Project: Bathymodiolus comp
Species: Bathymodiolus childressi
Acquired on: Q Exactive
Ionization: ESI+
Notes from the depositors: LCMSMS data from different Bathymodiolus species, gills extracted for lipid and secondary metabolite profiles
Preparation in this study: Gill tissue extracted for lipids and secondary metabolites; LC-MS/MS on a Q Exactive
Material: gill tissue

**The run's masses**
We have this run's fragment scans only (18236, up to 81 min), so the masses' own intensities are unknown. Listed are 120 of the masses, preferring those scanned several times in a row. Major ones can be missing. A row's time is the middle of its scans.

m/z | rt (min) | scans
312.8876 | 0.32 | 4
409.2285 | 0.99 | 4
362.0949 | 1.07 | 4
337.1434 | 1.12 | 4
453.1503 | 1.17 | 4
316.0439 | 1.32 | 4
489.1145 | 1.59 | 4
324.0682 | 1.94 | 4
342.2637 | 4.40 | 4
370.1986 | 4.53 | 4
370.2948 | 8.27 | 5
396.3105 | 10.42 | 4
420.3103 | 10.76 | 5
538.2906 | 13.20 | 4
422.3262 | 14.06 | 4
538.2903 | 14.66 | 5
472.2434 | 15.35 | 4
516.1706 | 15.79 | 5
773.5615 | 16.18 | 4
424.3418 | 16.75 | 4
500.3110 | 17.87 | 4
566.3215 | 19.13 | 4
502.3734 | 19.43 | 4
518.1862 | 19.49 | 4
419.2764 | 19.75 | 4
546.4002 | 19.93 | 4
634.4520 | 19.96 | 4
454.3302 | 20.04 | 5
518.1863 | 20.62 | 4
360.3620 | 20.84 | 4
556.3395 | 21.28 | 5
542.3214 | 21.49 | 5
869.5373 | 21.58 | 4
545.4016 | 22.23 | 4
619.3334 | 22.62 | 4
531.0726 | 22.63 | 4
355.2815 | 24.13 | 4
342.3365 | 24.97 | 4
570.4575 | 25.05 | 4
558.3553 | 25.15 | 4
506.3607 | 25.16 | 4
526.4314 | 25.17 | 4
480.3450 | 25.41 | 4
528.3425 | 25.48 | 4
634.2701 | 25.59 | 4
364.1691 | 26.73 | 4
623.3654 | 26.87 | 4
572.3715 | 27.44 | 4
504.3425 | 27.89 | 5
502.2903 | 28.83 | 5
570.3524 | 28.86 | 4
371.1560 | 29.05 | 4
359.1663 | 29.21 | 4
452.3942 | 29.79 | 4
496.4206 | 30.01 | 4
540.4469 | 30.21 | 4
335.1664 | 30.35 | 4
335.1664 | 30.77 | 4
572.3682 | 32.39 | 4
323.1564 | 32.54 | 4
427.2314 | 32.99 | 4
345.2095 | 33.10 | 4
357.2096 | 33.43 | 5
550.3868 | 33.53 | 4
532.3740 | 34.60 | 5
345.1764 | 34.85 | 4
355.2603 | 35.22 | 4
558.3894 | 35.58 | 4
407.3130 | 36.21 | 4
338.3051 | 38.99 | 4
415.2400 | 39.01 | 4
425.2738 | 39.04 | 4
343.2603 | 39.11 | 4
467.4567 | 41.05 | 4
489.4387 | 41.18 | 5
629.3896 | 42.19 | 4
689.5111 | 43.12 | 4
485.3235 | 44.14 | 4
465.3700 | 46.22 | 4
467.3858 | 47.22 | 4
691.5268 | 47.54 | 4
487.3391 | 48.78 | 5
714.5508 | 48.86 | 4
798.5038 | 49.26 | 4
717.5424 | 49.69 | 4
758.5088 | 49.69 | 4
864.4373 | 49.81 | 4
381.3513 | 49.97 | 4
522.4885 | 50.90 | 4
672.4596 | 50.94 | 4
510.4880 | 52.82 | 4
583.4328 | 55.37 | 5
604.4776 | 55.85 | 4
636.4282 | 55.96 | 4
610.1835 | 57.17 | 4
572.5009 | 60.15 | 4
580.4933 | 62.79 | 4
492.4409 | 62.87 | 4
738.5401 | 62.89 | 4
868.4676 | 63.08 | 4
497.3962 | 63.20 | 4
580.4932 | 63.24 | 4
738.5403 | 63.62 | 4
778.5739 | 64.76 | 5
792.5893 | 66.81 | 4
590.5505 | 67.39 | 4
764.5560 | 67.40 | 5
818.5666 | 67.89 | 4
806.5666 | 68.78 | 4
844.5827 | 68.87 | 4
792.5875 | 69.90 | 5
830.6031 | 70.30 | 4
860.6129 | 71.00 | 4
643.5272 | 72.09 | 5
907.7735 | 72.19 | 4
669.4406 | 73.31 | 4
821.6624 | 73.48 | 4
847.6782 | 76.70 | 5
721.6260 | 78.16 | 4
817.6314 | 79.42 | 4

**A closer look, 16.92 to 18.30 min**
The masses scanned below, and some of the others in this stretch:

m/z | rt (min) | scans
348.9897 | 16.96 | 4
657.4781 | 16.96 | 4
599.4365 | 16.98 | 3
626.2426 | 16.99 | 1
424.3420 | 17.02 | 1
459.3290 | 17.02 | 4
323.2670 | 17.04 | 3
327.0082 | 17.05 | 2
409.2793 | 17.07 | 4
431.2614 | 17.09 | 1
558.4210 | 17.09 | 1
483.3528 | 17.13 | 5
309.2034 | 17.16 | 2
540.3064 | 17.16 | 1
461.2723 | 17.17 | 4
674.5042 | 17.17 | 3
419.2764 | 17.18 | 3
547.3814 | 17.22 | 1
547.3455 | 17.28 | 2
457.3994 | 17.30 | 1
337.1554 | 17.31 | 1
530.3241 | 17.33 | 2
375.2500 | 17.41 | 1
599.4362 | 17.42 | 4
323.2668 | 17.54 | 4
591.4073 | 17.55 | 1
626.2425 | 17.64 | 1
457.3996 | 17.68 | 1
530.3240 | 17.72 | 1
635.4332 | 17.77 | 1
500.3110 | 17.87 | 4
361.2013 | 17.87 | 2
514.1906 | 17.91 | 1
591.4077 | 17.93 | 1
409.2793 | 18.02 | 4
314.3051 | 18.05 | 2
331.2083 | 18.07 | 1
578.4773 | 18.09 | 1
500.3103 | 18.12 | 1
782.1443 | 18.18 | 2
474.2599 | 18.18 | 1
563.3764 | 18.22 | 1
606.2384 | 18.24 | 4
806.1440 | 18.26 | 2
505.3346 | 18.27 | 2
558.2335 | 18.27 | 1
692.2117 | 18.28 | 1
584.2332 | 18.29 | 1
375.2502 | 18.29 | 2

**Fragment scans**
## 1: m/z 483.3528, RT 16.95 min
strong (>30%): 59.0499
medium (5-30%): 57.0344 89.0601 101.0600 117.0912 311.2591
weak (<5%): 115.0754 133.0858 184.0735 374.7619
Tentatively PPG (8), CC(O)COC(C)COC(C)COC(C)COC(C)COC(C)COC(C)COC(C)CO (C24H50O9, [M+H]+). Likely class: Organooxygen compounds.
Peak assignments:
  133.0858 = C6H13O3+
  117.0912 = C6H13O2+
  101.0600 = C5H9O2+
  89.0601 = C4H9O2+
  59.0499 = C3H7O+
  57.0344 = C3H5O+
Candidates for C24H50O9 [M+H]+, with the chance of each:
  PPG (8), CC(O)COC(C)COC(C)COC(C)COC(C)COC(C)COC(C)COC(C)CO: 57%
  none of these: 43%

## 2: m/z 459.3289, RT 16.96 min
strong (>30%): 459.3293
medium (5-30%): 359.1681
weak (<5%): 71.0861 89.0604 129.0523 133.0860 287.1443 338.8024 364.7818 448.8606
Best ion formula, uncertain: C23H48NaO7+.

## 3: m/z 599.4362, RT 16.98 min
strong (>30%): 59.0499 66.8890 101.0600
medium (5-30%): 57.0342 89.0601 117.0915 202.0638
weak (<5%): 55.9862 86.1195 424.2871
Tentatively CC(O)COC(C)COC(C)COC(C)COC(C)COCC(C)OCC(C)OCC(C)OCC(C)OCC(C)O or a related isomer (C30H62O11, [M+H]+).
Peak assignments:
  117.0915 = C6H13O2+
  101.0600 = C5H9O2+
  89.0601 = C4H9O2+
  59.0499 = C3H7O+
  57.0342 = C3H5O+

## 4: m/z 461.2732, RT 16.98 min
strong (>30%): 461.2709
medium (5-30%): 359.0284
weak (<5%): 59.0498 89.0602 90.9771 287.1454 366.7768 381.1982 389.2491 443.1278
Best ion formula, uncertain: C21H42NaO9+. This scan alone may not settle the call.

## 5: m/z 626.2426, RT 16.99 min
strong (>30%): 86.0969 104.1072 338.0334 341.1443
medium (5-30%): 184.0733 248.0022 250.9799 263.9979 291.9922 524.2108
Low-mass fragments fit 104.1072 C5H14NO+, 86.0969 C5H12N+.

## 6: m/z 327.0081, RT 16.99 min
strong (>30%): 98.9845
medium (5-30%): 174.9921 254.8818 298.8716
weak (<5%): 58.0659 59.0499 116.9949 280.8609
Best ion formula, uncertain: C9H19Cl3O4P+.
Candidates for C9H18Cl3O4P [M+H]+, with the chance of each:
  Tris(1-chloro-2-propyl)phosphate, CC(CCl)OP(=O)(OC(C)CCl)OC(C)CCl: 22%
  none of these: 78%

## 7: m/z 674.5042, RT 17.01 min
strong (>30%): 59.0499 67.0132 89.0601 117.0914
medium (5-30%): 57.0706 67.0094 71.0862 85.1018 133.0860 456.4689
Ion C33H72NO12+, likely [M+NH4]+ of C33H68O12; structure open. Likely class: Organooxygen compounds.
Peak assignments:
  133.0860 = C6H13O3+
  117.0914 = C6H13O2+
  89.0601 = C4H9O2+
  85.1018 = C6H13+
  71.0862 = C5H11+
  59.0499 = C3H7O+
  57.0706 = C4H9+

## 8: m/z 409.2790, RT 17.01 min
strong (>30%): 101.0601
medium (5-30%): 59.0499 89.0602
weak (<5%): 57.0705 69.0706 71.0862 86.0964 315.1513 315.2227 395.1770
Ion C20H41O8+, likely [M+H]+ of C20H40O8; structure open.
Peak assignments:
  101.0601 = C5H9O2+
  89.0602 = C4H9O2+
  59.0499 = C3H7O+
Candidates for C20H40O8 [M+H]+, with the chance of each:
  CC(=O)OCC(C)OCC(C)OCC(C)OCC(C)OCC(C)OCC(C)O (in silico): 5%
  CC(=O)OC(C)COC(C)COC(C)COC(C)COC(C)COC(C)CO (in silico): 5%
  none of these: 90%

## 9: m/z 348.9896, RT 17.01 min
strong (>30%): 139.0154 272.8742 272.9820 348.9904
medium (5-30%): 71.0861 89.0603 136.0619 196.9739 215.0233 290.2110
Likely Tris(1-chloro-2-propyl)phosphate, CC(CCl)OP(=O)(OC(C)CCl)OC(C)CCl or a close isomer (C9H18Cl3O4P, [M+Na]+). Likely class: Organic phosphoric acids and derivatives.
Peak assignments:
  348.9904 = C9H18Cl3NaO4P+ (precursor)
  272.9820 = C6H13Cl2NaO4P+ (C3H5Cl lost)
  71.0861 = C5H11+
Candidates for C9H18Cl3O4P [M+Na]+, with the chance of each:
  Tris(1-chloro-2-propyl)phosphate, CC(CCl)OP(=O)(OC(C)CCl)OC(C)CCl: 47%
  Tris(3-chloropropyl) phosphate, O=P(OCCCCl)(OCCCCl)OCCCCl: 9%
  Tris(2-chloropropyl) phosphate, CC(Cl)COP(=O)(OCC(C)Cl)OCC(C)Cl: 6%
  bis(1-chloropropan-2-yl) 2-chloropropyl phosphate, CC(Cl)COP(=O)(OC(C)CCl)OC(C)CCl: 5%
  none of these: 33%

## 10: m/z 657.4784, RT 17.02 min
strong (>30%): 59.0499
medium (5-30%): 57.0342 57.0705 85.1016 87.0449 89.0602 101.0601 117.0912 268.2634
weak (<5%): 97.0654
Tentatively PPG (11), CC(O)COC(C)COC(C)COC(C)COC(C)COC(C)COC(C)COC(C)COC(C)COC(C)COC(C)CO (C33H68O12, [M+H]+).
Peak assignments:
  117.0912 = C6H13O2+
  101.0601 = C5H9O2+
  97.0654 = C6H9O+
  89.0602 = C4H9O2+
  87.0449 = C4H7O2+
  85.1016 = C6H13+
  59.0499 = C3H7O+
  57.0705 = C4H9+
  57.0342 = C3H5O+
Candidates for C33H68O12 [M+H]+, with the chance of each:
  PPG (11), CC(O)COC(C)COC(C)COC(C)COC(C)COC(C)COC(C)COC(C)COC(C)COC(C)COC(C)CO: 68%
  none of these: 32%

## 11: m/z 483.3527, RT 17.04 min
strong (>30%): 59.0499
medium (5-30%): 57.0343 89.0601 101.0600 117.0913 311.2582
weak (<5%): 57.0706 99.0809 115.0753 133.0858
Tentatively PPG (8), CC(O)COC(C)COC(C)COC(C)COC(C)COC(C)COC(C)COC(C)CO (C24H50O9, [M+H]+). Likely class: Organooxygen compounds.
Peak assignments:
  117.0913 = C6H13O2+
  101.0600 = C5H9O2+
  89.0601 = C4H9O2+
  59.0499 = C3H7O+
  57.0343 = C3H5O+
Candidates for C24H50O9 [M+H]+, with the chance of each:
  PPG (8), CC(O)COC(C)COC(C)COC(C)COC(C)COC(C)COC(C)COC(C)CO: 58%
  none of these: 42%

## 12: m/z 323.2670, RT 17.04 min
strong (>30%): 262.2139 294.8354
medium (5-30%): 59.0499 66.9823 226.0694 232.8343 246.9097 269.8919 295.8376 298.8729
No confident match or formula.

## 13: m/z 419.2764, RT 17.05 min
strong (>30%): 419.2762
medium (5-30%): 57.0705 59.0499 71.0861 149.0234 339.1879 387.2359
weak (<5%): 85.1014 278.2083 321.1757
Low-mass fragments fit 85.1014 C6H13+, 71.0861 C5H11+, 57.0705 C4H9+.

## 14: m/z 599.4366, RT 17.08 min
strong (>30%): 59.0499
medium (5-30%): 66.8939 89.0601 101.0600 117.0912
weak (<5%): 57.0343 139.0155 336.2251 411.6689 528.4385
Tentatively CC(O)COC(C)COC(C)COC(C)COC(C)COCC(C)OCC(C)OCC(C)OCC(C)OCC(C)O or a related isomer (C30H62O11, [M+H]+). Likely class: Organooxygen compounds.
Peak assignments:
  117.0912 = C6H13O2+
  101.0600 = C5H9O2+
  89.0601 = C4H9O2+
  59.0499 = C3H7O+

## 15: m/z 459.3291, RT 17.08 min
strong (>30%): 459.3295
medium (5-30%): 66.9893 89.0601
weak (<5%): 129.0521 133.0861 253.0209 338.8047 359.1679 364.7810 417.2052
Low-mass fragments fit 133.0861 C6H13O3+, 89.0601 C4H9O2+.

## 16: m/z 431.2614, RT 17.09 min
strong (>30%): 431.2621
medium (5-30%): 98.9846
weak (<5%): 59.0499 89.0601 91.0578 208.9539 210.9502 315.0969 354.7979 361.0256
Best ion formula, uncertain: C20H40NaO8+. Another ion of the same compound would help confirm this.
Peak assignments:
  431.2621 = C20H40NaO8+ (precursor)
  89.0601 = C4H9O2+
  59.0499 = C3H7O+

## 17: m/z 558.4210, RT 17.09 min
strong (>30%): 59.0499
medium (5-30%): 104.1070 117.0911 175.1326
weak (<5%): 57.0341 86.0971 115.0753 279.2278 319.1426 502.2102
Tentatively PPG (9), CC(O)COC(C)COC(C)COC(C)COC(C)COC(C)COC(C)COC(C)COC(C)CO (C27H56O10, [M+NH4]+). Likely class: Organooxygen compounds.
Peak assignments:
  175.1326 = C9H19O3+
  117.0911 = C6H13O2+
  59.0499 = C3H7O+
  57.0341 = C3H5O+
Candidates for C27H56O10 [M+NH4]+, with the chance of each:
  PPG (9), CC(O)COC(C)COC(C)COC(C)COC(C)COC(C)COC(C)COC(C)COC(C)CO: 56%
  none of these: 44%

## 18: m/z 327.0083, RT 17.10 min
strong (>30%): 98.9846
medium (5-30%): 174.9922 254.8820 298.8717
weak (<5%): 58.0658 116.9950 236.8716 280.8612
Best ion formula, uncertain: C9H19Cl3O4P+.

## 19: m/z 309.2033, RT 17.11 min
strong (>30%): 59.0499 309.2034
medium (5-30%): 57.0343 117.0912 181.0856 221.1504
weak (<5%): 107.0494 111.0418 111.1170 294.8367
Tentatively 2,2,4-Trimethyl-1,3-pentadienol diisobutyrate, CC(C)C(=O)OCC(C)(C)C(OC(=O)C(C)C)C(C)C (C16H30O4, [M+Na]+).
Peak assignments:
  309.2034 = C16H30NaO4+ (precursor)
  117.0912 = C6H13O2+
  111.1170 = C8H15+
  111.0418 = C4H8NaO2+
  107.0494 = C7H7O+
  59.0499 = C3H7O+
  57.0343 = C3H5O+
Candidates for C16H30O4 [M+Na]+, with the chance of each:
  2,2,4-Trimethyl-1,3-pentadienol diisobutyrate, CC(C)C(=O)OCC(C)(C)C(OC(=O)C(C)C)C(C)C: 52%
  none of these: 48%

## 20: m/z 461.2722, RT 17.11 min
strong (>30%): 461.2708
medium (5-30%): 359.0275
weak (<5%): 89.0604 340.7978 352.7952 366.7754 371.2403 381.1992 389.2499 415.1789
Best ion formula, uncertain: C21H42NaO9+. This scan alone may not settle the call.

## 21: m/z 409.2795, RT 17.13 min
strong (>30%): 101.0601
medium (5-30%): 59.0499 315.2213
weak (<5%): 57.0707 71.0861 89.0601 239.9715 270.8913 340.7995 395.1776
Ion C20H41O8+, likely [M+H]+ of C20H40O8; structure open.
Peak assignments:
  101.0601 = C5H9O2+
  59.0499 = C3H7O+
Candidates for C20H40O8 [M+H]+, with the chance of each:
  CC(=O)OCC(C)OCC(C)OCC(C)OCC(C)OCC(C)OCC(C)O (in silico): 5%
  CC(=O)OC(C)COC(C)COC(C)COC(C)COC(C)COC(C)CO (in silico): 5%
  none of these: 90%

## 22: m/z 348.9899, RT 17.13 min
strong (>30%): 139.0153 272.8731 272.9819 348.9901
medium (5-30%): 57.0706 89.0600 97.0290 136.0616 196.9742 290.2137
Likely Tris(1-chloro-2-propyl)phosphate, CC(CCl)OP(=O)(OC(C)CCl)OC(C)CCl or a close isomer (C9H18Cl3O4P, [M+Na]+). Likely class: Organic phosphoric acids and derivatives.
Peak assignments:
  348.9901 = C9H18Cl3NaO4P+ (precursor)
  272.9819 = C6H13Cl2NaO4P+ (C3H5Cl lost)
  57.0706 = C4H9+
Candidates for C9H18Cl3O4P [M+Na]+, with the chance of each:
  Tris(1-chloro-2-propyl)phosphate, CC(CCl)OP(=O)(OC(C)CCl)OC(C)CCl: 47%
  Tris(3-chloropropyl) phosphate, O=P(OCCCCl)(OCCCCl)OCCCCl: 9%
  Tris(2-chloropropyl) phosphate, CC(Cl)COP(=O)(OCC(C)Cl)OCC(C)Cl: 6%
  bis(1-chloropropan-2-yl) 2-chloropropyl phosphate, CC(Cl)COP(=O)(OC(C)CCl)OC(C)CCl: 5%
  none of these: 33%

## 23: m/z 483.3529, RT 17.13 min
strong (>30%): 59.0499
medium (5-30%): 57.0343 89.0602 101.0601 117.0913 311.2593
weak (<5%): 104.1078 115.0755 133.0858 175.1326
Tentatively PPG (8), CC(O)COC(C)COC(C)COC(C)COC(C)COC(C)COC(C)COC(C)CO (C24H50O9, [M+H]+). Likely class: Organooxygen compounds.
Peak assignments:
  117.0913 = C6H13O2+
  115.0755 = C6H11O2+
  101.0601 = C5H9O2+
  89.0602 = C4H9O2+
  59.0499 = C3H7O+
  57.0343 = C3H5O+
Candidates for C24H50O9 [M+H]+, with the chance of each:
  PPG (8), CC(O)COC(C)COC(C)COC(C)COC(C)COC(C)COC(C)COC(C)CO: 58%
  none of these: 42%

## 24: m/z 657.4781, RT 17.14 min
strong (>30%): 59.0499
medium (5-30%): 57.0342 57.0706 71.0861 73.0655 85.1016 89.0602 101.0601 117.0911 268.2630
Tentatively PPG (11), CC(O)COC(C)COC(C)COC(C)COC(C)COC(C)COC(C)COC(C)COC(C)COC(C)COC(C)CO (C33H68O12, [M+H]+). Likely class: Organooxygen compounds.
Peak assignments:
  117.0911 = C6H13O2+
  101.0601 = C5H9O2+
  89.0602 = C4H9O2+
  85.1016 = C6H13+
  73.0655 = C4H9O+
  71.0861 = C5H11+
  59.0499 = C3H7O+
  57.0706 = C4H9+
  57.0342 = C3H5O+
Candidates for C33H68O12 [M+H]+, with the chance of each:
  PPG (11), CC(O)COC(C)COC(C)COC(C)COC(C)COC(C)COC(C)COC(C)COC(C)COC(C)COC(C)CO: 68%
  none of these: 32%

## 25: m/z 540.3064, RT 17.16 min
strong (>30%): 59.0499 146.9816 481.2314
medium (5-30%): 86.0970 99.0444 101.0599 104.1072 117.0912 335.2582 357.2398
A weak lead: LPC 18:3, C26H48NO7P, [M+Na]+.
Peak assignments:
  357.2398 = C21H34NaO3+
  335.2582 = C21H35O3+
  146.9816 = C2H5NaO4P+
  117.0912 = C6H13O2+
  104.1072 = C5H14NO+
  101.0599 = C5H9O2+
  99.0444 = C5H7O2+
  86.0970 = C5H12N+
  59.0499 = C3H7O+

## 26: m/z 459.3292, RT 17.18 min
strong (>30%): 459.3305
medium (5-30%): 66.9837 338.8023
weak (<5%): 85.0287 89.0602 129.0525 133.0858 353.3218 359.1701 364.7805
Low-mass fragments fit 133.0858 C6H13O3+, 89.0602 C4H9O2+, 85.0287 C4H5O2+.

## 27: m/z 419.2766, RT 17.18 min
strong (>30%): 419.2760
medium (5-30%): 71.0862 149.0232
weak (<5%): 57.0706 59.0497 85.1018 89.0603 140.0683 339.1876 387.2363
Low-mass fragments fit 149.0232 C8H5O3+, 89.0603 C4H9O2+, 85.1018 C6H13+, 71.0862 C5H11+, 59.0497 C3H7O+.

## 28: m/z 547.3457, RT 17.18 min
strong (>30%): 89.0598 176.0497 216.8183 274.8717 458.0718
Best ion formula, uncertain: C26H52NaO10+. Another ion of the same compound would help confirm this.

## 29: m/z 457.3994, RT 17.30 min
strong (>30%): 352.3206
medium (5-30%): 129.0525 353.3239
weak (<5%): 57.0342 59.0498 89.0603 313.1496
Ion C26H53N2O4+, likely [M+H]+ of C26H52N2O4; structure open.

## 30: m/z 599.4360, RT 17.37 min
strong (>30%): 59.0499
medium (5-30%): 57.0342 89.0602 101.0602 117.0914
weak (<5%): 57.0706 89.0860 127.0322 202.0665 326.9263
Tentatively CC(O)COC(C)COC(C)COC(C)COC(C)COCC(C)OCC(C)OCC(C)OCC(C)OCC(C)O or a related isomer (C30H62O11, [M+H]+). Likely class: Organooxygen compounds.
Peak assignments:
  117.0914 = C6H13O2+
  101.0602 = C5H9O2+
  89.0602 = C4H9O2+
  59.0499 = C3H7O+
  57.0342 = C3H5O+

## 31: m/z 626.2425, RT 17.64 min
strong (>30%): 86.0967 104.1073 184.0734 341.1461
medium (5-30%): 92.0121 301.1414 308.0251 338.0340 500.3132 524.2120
Low-mass fragments fit 104.1073 C5H14NO+, 86.0967 C5H12N+.

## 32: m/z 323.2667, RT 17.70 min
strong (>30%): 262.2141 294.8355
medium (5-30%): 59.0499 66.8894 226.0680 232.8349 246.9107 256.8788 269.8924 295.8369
No annotation.

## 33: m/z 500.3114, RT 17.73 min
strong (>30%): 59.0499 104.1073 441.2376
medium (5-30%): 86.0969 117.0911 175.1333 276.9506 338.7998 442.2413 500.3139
Ion C24H48NNaO6P+, likely [M+Na]+ of C24H48NO6P; structure open. Likely class: Glycerophospholipids.
Peak assignments:
  500.3139 = C24H48NNaO6P+ (precursor)
  441.2376 = C21H39NaO6P+ (C3H9N lost)
  175.1333 = C9H19O3+
  117.0911 = C6H13O2+
  104.1073 = C5H14NO+
  86.0969 = C5H12N+
  59.0499 = C3H7O+

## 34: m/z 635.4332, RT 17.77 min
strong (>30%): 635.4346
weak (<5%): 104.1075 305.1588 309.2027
The ion is C31H64NaO11+. Another ion of the same compound would help confirm this.

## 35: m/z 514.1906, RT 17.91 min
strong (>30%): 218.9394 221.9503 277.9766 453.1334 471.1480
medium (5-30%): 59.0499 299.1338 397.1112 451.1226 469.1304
No annotation.

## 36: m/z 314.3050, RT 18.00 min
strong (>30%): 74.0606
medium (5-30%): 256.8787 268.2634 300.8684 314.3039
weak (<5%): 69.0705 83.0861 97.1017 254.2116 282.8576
Ion C19H40NO2+, likely [M+H]+ of C19H39NO2; structure open.
Peak assignments:
  314.3039 = C19H40NO2+ (precursor)
  268.2634 = C17H34NO+ (C2H6O lost)
  74.0606 = C3H8NO+

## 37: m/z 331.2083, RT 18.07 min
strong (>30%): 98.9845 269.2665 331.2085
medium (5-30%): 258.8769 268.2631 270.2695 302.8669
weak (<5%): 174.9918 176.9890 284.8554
Best ion formula, uncertain: C15H32NaO6+. Another ion of the same compound would help confirm this. Much of the strong signal is not assigned to this ion.

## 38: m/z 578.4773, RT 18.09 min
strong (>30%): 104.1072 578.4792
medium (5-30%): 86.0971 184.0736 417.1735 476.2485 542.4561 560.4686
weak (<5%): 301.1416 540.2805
Best ion formula, uncertain: C35H64NO5+.
Peak assignments:
  578.4792 = C35H64NO5+ (precursor)
  560.4686 = C35H62NO4+ (H2O lost)
  104.1072 = C5H14NO+
  86.0971 = C5H12N+
Candidates for C35H63NO5 [M+H]+, with the chance of each:
  35-Amino-30,31,32,33,34-bacteriohopanepentol, CC(C(O)C(O)C(O)C(O)C(O)CN)C1CCC2(C)C1CCC1(C)C2CCC2C3(C)CCCC(C)(C)C3CCC21C: 7%
  CC1(C)CCCC2(C)C1CCC1(C)C2CCC2C3(C)CCC(C(CO)CC(O)C(O)C(O)C(O)CN)C3CCC21C: 4%
  none of these: 89%

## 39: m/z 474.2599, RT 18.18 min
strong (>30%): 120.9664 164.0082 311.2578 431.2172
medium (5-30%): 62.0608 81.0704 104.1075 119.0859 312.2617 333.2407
The ion is C21H42NNaO7P+.

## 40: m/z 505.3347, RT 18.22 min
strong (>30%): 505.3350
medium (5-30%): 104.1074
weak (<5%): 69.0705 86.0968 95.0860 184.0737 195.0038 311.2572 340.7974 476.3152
Low-mass fragments fit 104.1074 C5H14NO+, 86.0968 C5H12N+, 69.0705 C5H9+.

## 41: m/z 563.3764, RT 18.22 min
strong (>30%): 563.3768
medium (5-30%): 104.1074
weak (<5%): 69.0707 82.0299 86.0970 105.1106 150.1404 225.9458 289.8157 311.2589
Low-mass fragments fit 104.1074 C5H14NO+, 86.0970 C5H12N+.

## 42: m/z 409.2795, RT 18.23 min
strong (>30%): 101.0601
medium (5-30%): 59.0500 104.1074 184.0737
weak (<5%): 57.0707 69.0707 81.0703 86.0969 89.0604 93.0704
Ion C20H41O8+, likely [M+H]+ of C20H40O8; structure open.
Peak assignments:
  101.0601 = C5H9O2+
  59.0500 = C3H7O+
Candidates for C20H40O8 [M+H]+, with the chance of each:
  CC(=O)OCC(C)OCC(C)OCC(C)OCC(C)OCC(C)OCC(C)O (in silico): 5%
  CC(=O)OC(C)COC(C)COC(C)COC(C)COC(C)COC(C)CO (in silico): 5%
  none of these: 90%

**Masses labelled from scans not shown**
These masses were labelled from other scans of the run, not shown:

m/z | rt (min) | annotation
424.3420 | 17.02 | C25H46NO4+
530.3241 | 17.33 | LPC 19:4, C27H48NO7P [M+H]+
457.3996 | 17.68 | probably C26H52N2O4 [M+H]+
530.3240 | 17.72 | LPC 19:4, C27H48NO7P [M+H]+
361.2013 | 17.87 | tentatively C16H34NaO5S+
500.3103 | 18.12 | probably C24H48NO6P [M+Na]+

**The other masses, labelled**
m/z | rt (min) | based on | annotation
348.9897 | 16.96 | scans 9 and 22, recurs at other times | likely Tris(1-chloro-2-propyl)phosphate or an isomer, C9H18Cl3O4P [M+Na]+, usually a lab contaminant (perhaps background, or a peak's tail)
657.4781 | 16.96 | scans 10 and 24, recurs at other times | tentatively PPG (11), C33H68O12 [M+H]+, usually a lab contaminant (perhaps background, or a peak's tail)
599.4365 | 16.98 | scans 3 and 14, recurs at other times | tentatively CC(O)COC(C)COC(C)COC(C)COC(C)COCC(C)OCC(C)OCC(C)OCC(C)OCC(C)O or an isomer, C30H62O11 [M+H]+, usually a lab contaminant (perhaps background, or a peak's tail)
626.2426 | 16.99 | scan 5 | unlabelled
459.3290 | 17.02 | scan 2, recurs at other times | tentatively C23H48NaO7+ (perhaps background, or a peak's tail)
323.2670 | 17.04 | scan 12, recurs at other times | unlabelled (perhaps background, or a peak's tail)
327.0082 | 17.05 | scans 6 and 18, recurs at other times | tentatively C9H19Cl3O4P+ (perhaps background, or a peak's tail)
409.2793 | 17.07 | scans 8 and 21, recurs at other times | probably C20H40O8 [M+H]+ (perhaps background, or a peak's tail)
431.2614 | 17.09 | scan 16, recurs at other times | tentatively C20H40NaO8+ (perhaps background, or a peak's tail)
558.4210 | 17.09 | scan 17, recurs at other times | tentatively PPG (9), C27H56O10 [M+NH4]+, usually a lab contaminant (perhaps background, or a peak's tail)
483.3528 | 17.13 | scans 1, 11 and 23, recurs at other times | tentatively PPG (8), C24H50O9 [M+H]+, usually a lab contaminant (perhaps background, or a peak's tail)
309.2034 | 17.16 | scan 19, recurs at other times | tentatively 2,2,4-Trimethyl-1,3-pentadienol diisobutyrate, C16H30O4 [M+Na]+, usually a lab contaminant (perhaps background, or a peak's tail)
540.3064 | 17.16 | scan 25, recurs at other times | tentatively LPC 18:3, C26H48NO7P [M+Na]+ (perhaps background, or a peak's tail)
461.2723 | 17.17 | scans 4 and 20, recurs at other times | tentatively C21H42NaO9+ (perhaps background, or a peak's tail)
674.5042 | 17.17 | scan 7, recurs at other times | probably C33H68O12 [M+NH4]+ (perhaps background, or a peak's tail)
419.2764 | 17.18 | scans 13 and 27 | unlabelled
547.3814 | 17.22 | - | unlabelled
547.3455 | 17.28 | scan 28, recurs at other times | tentatively C26H52NaO10+ (perhaps background, or a peak's tail)
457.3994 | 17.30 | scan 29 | probably C26H52N2O4 [M+H]+
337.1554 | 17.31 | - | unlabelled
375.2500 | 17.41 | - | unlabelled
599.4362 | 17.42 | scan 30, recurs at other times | tentatively CC(O)COC(C)COC(C)COC(C)COC(C)COCC(C)OCC(C)OCC(C)OCC(C)OCC(C)O or an isomer, C30H62O11 [M+H]+, usually a lab contaminant (perhaps background, or a peak's tail)
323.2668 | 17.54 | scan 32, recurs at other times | unlabelled (perhaps background, or a peak's tail)
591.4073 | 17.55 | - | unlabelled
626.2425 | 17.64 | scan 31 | unlabelled
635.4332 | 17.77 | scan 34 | probably C31H64NaO11+
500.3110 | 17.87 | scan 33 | probably C24H48NO6P [M+Na]+
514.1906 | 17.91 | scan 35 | unlabelled
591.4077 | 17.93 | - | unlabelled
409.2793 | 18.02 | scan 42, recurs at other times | probably C20H40O8 [M+H]+ (perhaps background, or a peak's tail)
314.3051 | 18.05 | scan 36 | probably C19H39NO2 [M+H]+
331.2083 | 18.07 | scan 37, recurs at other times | tentatively C15H32NaO6+ (the spectrum may be mixed) (perhaps background, or a peak's tail)
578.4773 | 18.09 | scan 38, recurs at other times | tentatively C35H64NO5+ (perhaps background, or a peak's tail)
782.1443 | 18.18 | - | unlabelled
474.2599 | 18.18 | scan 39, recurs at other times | probably C21H42NNaO7P+ (perhaps background, or a peak's tail)
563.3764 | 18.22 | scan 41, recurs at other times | unlabelled (perhaps background, or a peak's tail)
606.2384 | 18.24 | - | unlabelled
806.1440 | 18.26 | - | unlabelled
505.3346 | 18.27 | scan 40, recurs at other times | unlabelled (perhaps background, or a peak's tail)
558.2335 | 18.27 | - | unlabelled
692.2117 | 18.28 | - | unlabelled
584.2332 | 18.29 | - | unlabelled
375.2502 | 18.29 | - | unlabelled